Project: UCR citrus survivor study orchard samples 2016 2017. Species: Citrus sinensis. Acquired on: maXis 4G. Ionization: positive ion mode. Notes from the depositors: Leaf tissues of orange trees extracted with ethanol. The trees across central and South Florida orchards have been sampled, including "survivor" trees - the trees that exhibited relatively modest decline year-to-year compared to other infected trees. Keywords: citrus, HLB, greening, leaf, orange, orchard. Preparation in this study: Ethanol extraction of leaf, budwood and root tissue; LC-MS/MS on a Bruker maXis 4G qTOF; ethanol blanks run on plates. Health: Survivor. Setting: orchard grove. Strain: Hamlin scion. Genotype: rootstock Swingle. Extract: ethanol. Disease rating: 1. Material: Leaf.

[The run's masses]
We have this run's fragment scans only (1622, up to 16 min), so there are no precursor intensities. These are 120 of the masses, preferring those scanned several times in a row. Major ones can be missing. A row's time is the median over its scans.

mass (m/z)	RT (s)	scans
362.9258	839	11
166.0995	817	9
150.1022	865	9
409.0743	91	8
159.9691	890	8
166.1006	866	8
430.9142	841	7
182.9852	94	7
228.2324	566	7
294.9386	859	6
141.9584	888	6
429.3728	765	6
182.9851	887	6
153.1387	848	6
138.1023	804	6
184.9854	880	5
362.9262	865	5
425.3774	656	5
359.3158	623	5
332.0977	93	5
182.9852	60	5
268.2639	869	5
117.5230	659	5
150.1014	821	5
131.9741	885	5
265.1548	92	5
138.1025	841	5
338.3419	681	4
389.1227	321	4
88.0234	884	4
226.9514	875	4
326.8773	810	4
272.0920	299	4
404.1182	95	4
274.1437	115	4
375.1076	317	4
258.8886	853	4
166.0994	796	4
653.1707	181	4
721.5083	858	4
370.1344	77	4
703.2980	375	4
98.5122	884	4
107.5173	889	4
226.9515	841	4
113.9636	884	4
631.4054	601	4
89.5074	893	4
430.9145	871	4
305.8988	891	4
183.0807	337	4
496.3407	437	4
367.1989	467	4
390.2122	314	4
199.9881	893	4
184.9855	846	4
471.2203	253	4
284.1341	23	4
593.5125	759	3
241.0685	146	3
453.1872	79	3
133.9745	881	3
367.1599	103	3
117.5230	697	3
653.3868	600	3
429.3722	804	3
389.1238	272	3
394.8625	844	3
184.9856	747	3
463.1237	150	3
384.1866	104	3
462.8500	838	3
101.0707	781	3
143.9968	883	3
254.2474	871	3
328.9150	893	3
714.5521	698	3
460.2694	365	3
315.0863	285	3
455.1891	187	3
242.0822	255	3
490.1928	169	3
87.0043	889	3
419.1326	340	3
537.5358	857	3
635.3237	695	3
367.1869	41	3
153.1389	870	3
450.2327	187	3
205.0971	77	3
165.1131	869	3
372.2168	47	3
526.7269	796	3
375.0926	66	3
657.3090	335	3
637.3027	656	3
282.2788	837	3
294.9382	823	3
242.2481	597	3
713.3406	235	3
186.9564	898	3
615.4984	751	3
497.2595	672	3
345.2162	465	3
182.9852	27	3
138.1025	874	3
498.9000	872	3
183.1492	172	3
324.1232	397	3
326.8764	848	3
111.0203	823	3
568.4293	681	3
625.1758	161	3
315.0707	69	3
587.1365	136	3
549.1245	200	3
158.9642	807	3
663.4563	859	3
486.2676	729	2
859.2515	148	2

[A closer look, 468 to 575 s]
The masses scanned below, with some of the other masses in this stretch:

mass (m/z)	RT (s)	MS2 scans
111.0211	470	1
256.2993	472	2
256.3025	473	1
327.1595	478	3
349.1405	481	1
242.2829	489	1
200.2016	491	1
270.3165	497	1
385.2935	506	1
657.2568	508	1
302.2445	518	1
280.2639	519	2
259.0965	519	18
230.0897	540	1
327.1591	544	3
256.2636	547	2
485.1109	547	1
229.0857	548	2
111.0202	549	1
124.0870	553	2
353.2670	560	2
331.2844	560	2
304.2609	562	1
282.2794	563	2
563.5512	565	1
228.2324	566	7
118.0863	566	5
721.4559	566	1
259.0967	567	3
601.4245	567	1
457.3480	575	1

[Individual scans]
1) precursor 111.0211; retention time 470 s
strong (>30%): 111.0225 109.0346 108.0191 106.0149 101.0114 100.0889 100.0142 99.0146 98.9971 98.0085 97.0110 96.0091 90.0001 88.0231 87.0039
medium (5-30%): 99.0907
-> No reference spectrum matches. No confident formula. Fragments with one fitting formula: 96.0091 C4H2NO2+.

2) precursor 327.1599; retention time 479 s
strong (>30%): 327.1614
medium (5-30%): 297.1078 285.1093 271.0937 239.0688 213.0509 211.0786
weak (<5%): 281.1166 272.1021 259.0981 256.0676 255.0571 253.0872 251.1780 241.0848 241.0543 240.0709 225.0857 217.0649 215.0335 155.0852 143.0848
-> The ion is C20H23O4+. Estimated probability 0.97.
Assigned peaks:
- 143.0848 C11H11+
- 155.0852 C12H11+
- 215.0335 C12H7O4+
- 239.0688 C15H11O3+
- 241.0848 C15H13O3+
- 253.0872 C16H13O3+
- 259.0981 C15H15O4+
- 271.0937 C16H15O4+
- 281.1166 C18H17O3+
- 285.1093 C17H17O4+
- 327.1614 C20H23O4+ precursor
Ranked candidates for C20H22O4 [M+H]+:
- Dentatin, C=CC(C)(C)c1c2c(c(OC)c3ccc(=O)oc13)C=CC(C)(C)O2, p=24%
- Dehydrodieugenol, C=CCc1cc(OC)c(O)c(-c2cc(CC=C)cc(OC)c2O)c1, p=10%
- C=CCc1cc(OC)c(O)c(-c2cc(CC=C)c(O)c(OC)c2)c1, p=8%
- none of these, p=58%

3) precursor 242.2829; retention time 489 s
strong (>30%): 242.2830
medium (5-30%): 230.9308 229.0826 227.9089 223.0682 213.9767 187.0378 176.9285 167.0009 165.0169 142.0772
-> Best ion formula, uncertain: C16H36N+.

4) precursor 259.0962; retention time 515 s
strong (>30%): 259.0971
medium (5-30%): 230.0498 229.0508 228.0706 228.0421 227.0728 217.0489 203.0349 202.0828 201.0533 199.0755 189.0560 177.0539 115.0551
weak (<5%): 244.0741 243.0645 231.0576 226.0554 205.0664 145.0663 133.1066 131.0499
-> The ion is C15H15O4+. Estimated probability 1.00.
Assigned peaks:
- 115.0551 C9H7+
- 131.0499 C9H7O+
- 177.0539 C10H9O3+
- 189.0560 C11H9O3+
- 199.0755 C13H11O2+
- 201.0533 C12H9O3+
- 203.0349 C11H7O4+
- 217.0489 C12H9O4+
- 229.0508 C13H9O4+
- 243.0645 C14H11O4+
- 259.0971 C15H15O4+ precursor
Ranked candidates for C15H14O4 [M+H]+:
- Xanthoxyletin, COc1c2c(cc3oc(=O)ccc13)OC(C)(C)C=C2, p=14%
- Alloxanthoxyletin, COc1cc2oc(=O)ccc2c2c1C=CC(C)(C)O2, p=6%
- 5-Methoxyseselin, COc1cc2c(c3oc(=O)ccc13)C=CC(C)(C)O2, p=5%
- none of these, p=75%

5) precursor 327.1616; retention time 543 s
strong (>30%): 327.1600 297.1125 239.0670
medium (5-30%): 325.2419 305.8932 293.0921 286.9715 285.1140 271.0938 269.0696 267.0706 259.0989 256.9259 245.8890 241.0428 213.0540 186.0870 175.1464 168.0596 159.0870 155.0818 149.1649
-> The ion is C20H23O4+. This scan alone may not settle the call.

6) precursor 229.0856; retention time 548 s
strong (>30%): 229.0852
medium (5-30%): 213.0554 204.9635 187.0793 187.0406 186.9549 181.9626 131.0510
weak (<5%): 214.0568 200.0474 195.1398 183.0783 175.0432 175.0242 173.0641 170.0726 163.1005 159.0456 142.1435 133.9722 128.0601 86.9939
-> Best ion formula, uncertain: C14H13O3+.

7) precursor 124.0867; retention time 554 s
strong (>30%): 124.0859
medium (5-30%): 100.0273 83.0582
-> Best ion formula, uncertain: C6H10N3+. This scan alone may not settle the call.

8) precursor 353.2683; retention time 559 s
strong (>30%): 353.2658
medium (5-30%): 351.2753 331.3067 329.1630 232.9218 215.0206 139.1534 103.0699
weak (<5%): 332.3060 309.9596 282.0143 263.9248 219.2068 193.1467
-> Best ion formula, uncertain: C19H38NaO4+. This ion alone may not settle the call.

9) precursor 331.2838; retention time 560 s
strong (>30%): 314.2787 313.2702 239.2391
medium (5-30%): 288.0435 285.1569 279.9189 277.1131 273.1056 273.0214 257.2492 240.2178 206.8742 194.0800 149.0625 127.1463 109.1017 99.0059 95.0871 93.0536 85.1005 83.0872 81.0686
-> The ion is C19H39O4+. This scan alone may not settle the call.

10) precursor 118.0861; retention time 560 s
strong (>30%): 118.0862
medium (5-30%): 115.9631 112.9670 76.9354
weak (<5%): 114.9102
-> The ion is C5H12NO2+.

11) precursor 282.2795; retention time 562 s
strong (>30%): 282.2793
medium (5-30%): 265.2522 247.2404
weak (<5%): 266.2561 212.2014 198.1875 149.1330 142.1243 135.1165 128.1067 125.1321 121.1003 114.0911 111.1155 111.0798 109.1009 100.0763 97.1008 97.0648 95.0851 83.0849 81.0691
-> C18H35NO, seen as [M+H]+: FA 18:1 amide. Compound class: fatty acid amide.
Assigned peaks:
- 81.0691 C6H9+
- 83.0849 C6H11+
- 95.0851 C7H11+
- 97.0648 C6H9O+
- 97.1008 C7H13+
- 100.0763 C5H10NO+
- 109.1009 C8H13+
- 111.0798 C7H11O+
- 111.1155 C8H15+
- 114.0911 C6H12NO+
- 121.1003 C9H13+
- 125.1321 C9H17+
- 128.1067 C7H14NO+
- 135.1165 C10H15+
- 149.1330 C11H17+
- 212.2014 C13H26NO+
- 247.2404 C18H31+
- 265.2522 C18H33O+
- 282.2793 C18H36NO+ precursor

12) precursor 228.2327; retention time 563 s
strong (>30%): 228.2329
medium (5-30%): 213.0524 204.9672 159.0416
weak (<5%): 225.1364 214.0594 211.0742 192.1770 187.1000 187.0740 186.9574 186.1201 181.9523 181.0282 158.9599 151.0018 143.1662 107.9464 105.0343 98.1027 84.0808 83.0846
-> Best ion formula, uncertain: C14H30NO+. This scan alone may not settle the call.

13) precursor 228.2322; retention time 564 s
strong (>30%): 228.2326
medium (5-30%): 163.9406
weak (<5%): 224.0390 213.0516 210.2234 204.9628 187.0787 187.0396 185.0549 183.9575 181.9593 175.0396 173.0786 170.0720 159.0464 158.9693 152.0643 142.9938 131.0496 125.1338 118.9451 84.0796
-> Best ion formula, uncertain: C14H30NO+.

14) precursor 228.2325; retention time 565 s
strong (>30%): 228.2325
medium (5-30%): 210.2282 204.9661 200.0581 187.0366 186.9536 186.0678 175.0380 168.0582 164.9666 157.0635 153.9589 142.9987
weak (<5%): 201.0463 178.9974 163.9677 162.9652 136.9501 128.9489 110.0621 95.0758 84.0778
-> Best ion formula, uncertain: C14H30NO+. This scan alone may not settle the call.

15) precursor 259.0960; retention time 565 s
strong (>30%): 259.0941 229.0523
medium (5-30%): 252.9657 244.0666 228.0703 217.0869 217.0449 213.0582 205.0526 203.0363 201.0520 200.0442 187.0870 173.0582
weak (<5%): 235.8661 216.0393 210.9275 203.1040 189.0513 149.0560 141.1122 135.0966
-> Best ion formula, uncertain: C15H15O4+.

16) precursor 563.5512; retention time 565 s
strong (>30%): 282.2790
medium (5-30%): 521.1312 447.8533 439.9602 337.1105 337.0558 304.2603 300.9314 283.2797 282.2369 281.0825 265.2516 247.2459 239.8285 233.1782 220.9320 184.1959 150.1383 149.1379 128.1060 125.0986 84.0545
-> Appears at about the same time as scan 11, and together they fit one molecule, C18H35NO, as [M+H]+ there and [2M+H]+ here. So this ion is probably C36H71N2O2+.
Assigned peaks:
- 128.1060 C7H14NO+
- 265.2516 C18H33O+
- 282.2790 C18H36NO+
- 304.2603 C20H34NO+

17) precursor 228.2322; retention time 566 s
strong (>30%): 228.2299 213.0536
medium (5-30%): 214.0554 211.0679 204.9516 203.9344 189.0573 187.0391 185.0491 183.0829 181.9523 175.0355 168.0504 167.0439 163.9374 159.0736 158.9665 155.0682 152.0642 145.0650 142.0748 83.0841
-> Best ion formula, uncertain: C14H30NO+. This scan alone may not settle the call. Some main peaks are unassigned, so the spectrum may be mixed.

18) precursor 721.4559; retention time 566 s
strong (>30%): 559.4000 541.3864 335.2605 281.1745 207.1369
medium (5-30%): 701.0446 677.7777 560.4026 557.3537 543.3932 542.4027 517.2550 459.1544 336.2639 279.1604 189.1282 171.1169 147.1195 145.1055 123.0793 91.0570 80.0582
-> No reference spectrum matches. No confident formula. Precursor loses C6H10O5 to 559.4000. Fragments with one fitting formula: 171.1169 C13H15+.

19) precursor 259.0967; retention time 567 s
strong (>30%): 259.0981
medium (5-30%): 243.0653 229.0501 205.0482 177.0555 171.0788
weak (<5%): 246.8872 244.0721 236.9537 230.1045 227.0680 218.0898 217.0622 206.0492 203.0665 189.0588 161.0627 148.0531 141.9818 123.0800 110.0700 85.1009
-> The ion is C15H15O4+. Estimated probability 0.99.
Assigned peaks:
- 123.0800 C8H11O+
- 171.0788 C12H11O+
- 177.0555 C10H9O3+
- 205.0482 C11H9O4+
- 227.0680 C14H11O3+
- 229.0501 C13H9O4+
- 243.0653 C14H11O4+
- 259.0981 C15H15O4+ precursor

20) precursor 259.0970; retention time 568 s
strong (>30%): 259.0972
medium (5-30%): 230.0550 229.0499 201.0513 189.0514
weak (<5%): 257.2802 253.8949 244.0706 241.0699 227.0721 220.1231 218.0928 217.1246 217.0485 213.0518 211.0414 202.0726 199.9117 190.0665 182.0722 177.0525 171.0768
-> Likely formula C15H14O4 ([M+H]+, ion C15H15O4+).

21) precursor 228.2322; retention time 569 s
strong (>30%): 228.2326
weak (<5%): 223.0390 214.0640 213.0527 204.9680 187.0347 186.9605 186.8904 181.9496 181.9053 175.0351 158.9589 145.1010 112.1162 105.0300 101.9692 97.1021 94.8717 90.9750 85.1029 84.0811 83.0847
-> Best ion formula, uncertain: C14H30NO+.

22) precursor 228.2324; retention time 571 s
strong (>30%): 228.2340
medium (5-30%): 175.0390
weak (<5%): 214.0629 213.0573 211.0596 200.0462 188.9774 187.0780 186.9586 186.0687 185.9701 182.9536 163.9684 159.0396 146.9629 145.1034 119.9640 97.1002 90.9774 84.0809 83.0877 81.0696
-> Best ion formula, uncertain: C14H30NO+. This scan alone may not settle the call.

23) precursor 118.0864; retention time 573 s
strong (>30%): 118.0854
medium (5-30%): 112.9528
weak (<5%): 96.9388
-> The ion is C5H12NO2+. This scan alone may not settle the call.

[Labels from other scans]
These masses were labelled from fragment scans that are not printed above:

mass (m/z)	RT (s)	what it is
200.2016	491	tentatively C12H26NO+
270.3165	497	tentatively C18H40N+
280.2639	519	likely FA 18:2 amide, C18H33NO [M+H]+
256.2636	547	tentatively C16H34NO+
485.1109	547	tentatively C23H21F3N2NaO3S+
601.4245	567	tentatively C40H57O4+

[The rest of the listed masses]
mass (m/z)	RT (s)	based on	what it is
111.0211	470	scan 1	unknown
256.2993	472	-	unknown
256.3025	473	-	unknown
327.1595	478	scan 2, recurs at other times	C20H23O4+ (perhaps background, or a peak's tail)
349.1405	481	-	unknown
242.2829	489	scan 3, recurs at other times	tentatively C16H36N+ (perhaps background, or a peak's tail)
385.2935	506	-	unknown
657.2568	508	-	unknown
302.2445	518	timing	probably [M+Na]+ of the molecule that gives 280.2639 (likely FA 18:2 amide)
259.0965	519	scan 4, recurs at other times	C15H15O4+ (perhaps background, or a peak's tail)
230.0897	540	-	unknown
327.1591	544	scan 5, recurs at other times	probably C20H23O4+ (perhaps background, or a peak's tail)
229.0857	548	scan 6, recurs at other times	tentatively C14H13O3+ (perhaps background, or a peak's tail)
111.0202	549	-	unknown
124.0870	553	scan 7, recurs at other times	tentatively C6H10N3+ (perhaps background, or a peak's tail)
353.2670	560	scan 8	tentatively C19H38NaO4+
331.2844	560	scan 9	probably C19H39O4+
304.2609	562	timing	probably [M+Na]+ of the molecule that gives 282.2794 (putatively FA 18:1 amide), usually a lab contaminant
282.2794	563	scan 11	putatively FA 18:1 amide, C18H35NO [M+H]+, usually a lab contaminant
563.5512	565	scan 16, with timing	probably [2M+H]+ of the molecule that gives 282.2794 (putatively FA 18:1 amide), usually a lab contaminant
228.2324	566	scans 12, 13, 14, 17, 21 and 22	tentatively C14H30NO+
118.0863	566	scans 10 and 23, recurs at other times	probably C5H12NO2+ (perhaps background, or a peak's tail)
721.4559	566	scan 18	unknown
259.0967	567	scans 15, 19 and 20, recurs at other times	probably C15H14O4 [M+H]+ (perhaps background, or a peak's tail)
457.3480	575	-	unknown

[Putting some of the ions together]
- At 519 s, 2 masses probably come from one molecule, likely FA 18:2 amide (C18H33NO): 280.2639 [M+H]+ and 302.2445 [M+Na]+.
- At 563 s, 3 masses probably come from one molecule, putatively FA 18:1 amide (C18H35NO), usually a lab contaminant: 282.2794 [M+H]+, 304.2609 [M+Na]+ and 563.5512 [2M+H]+.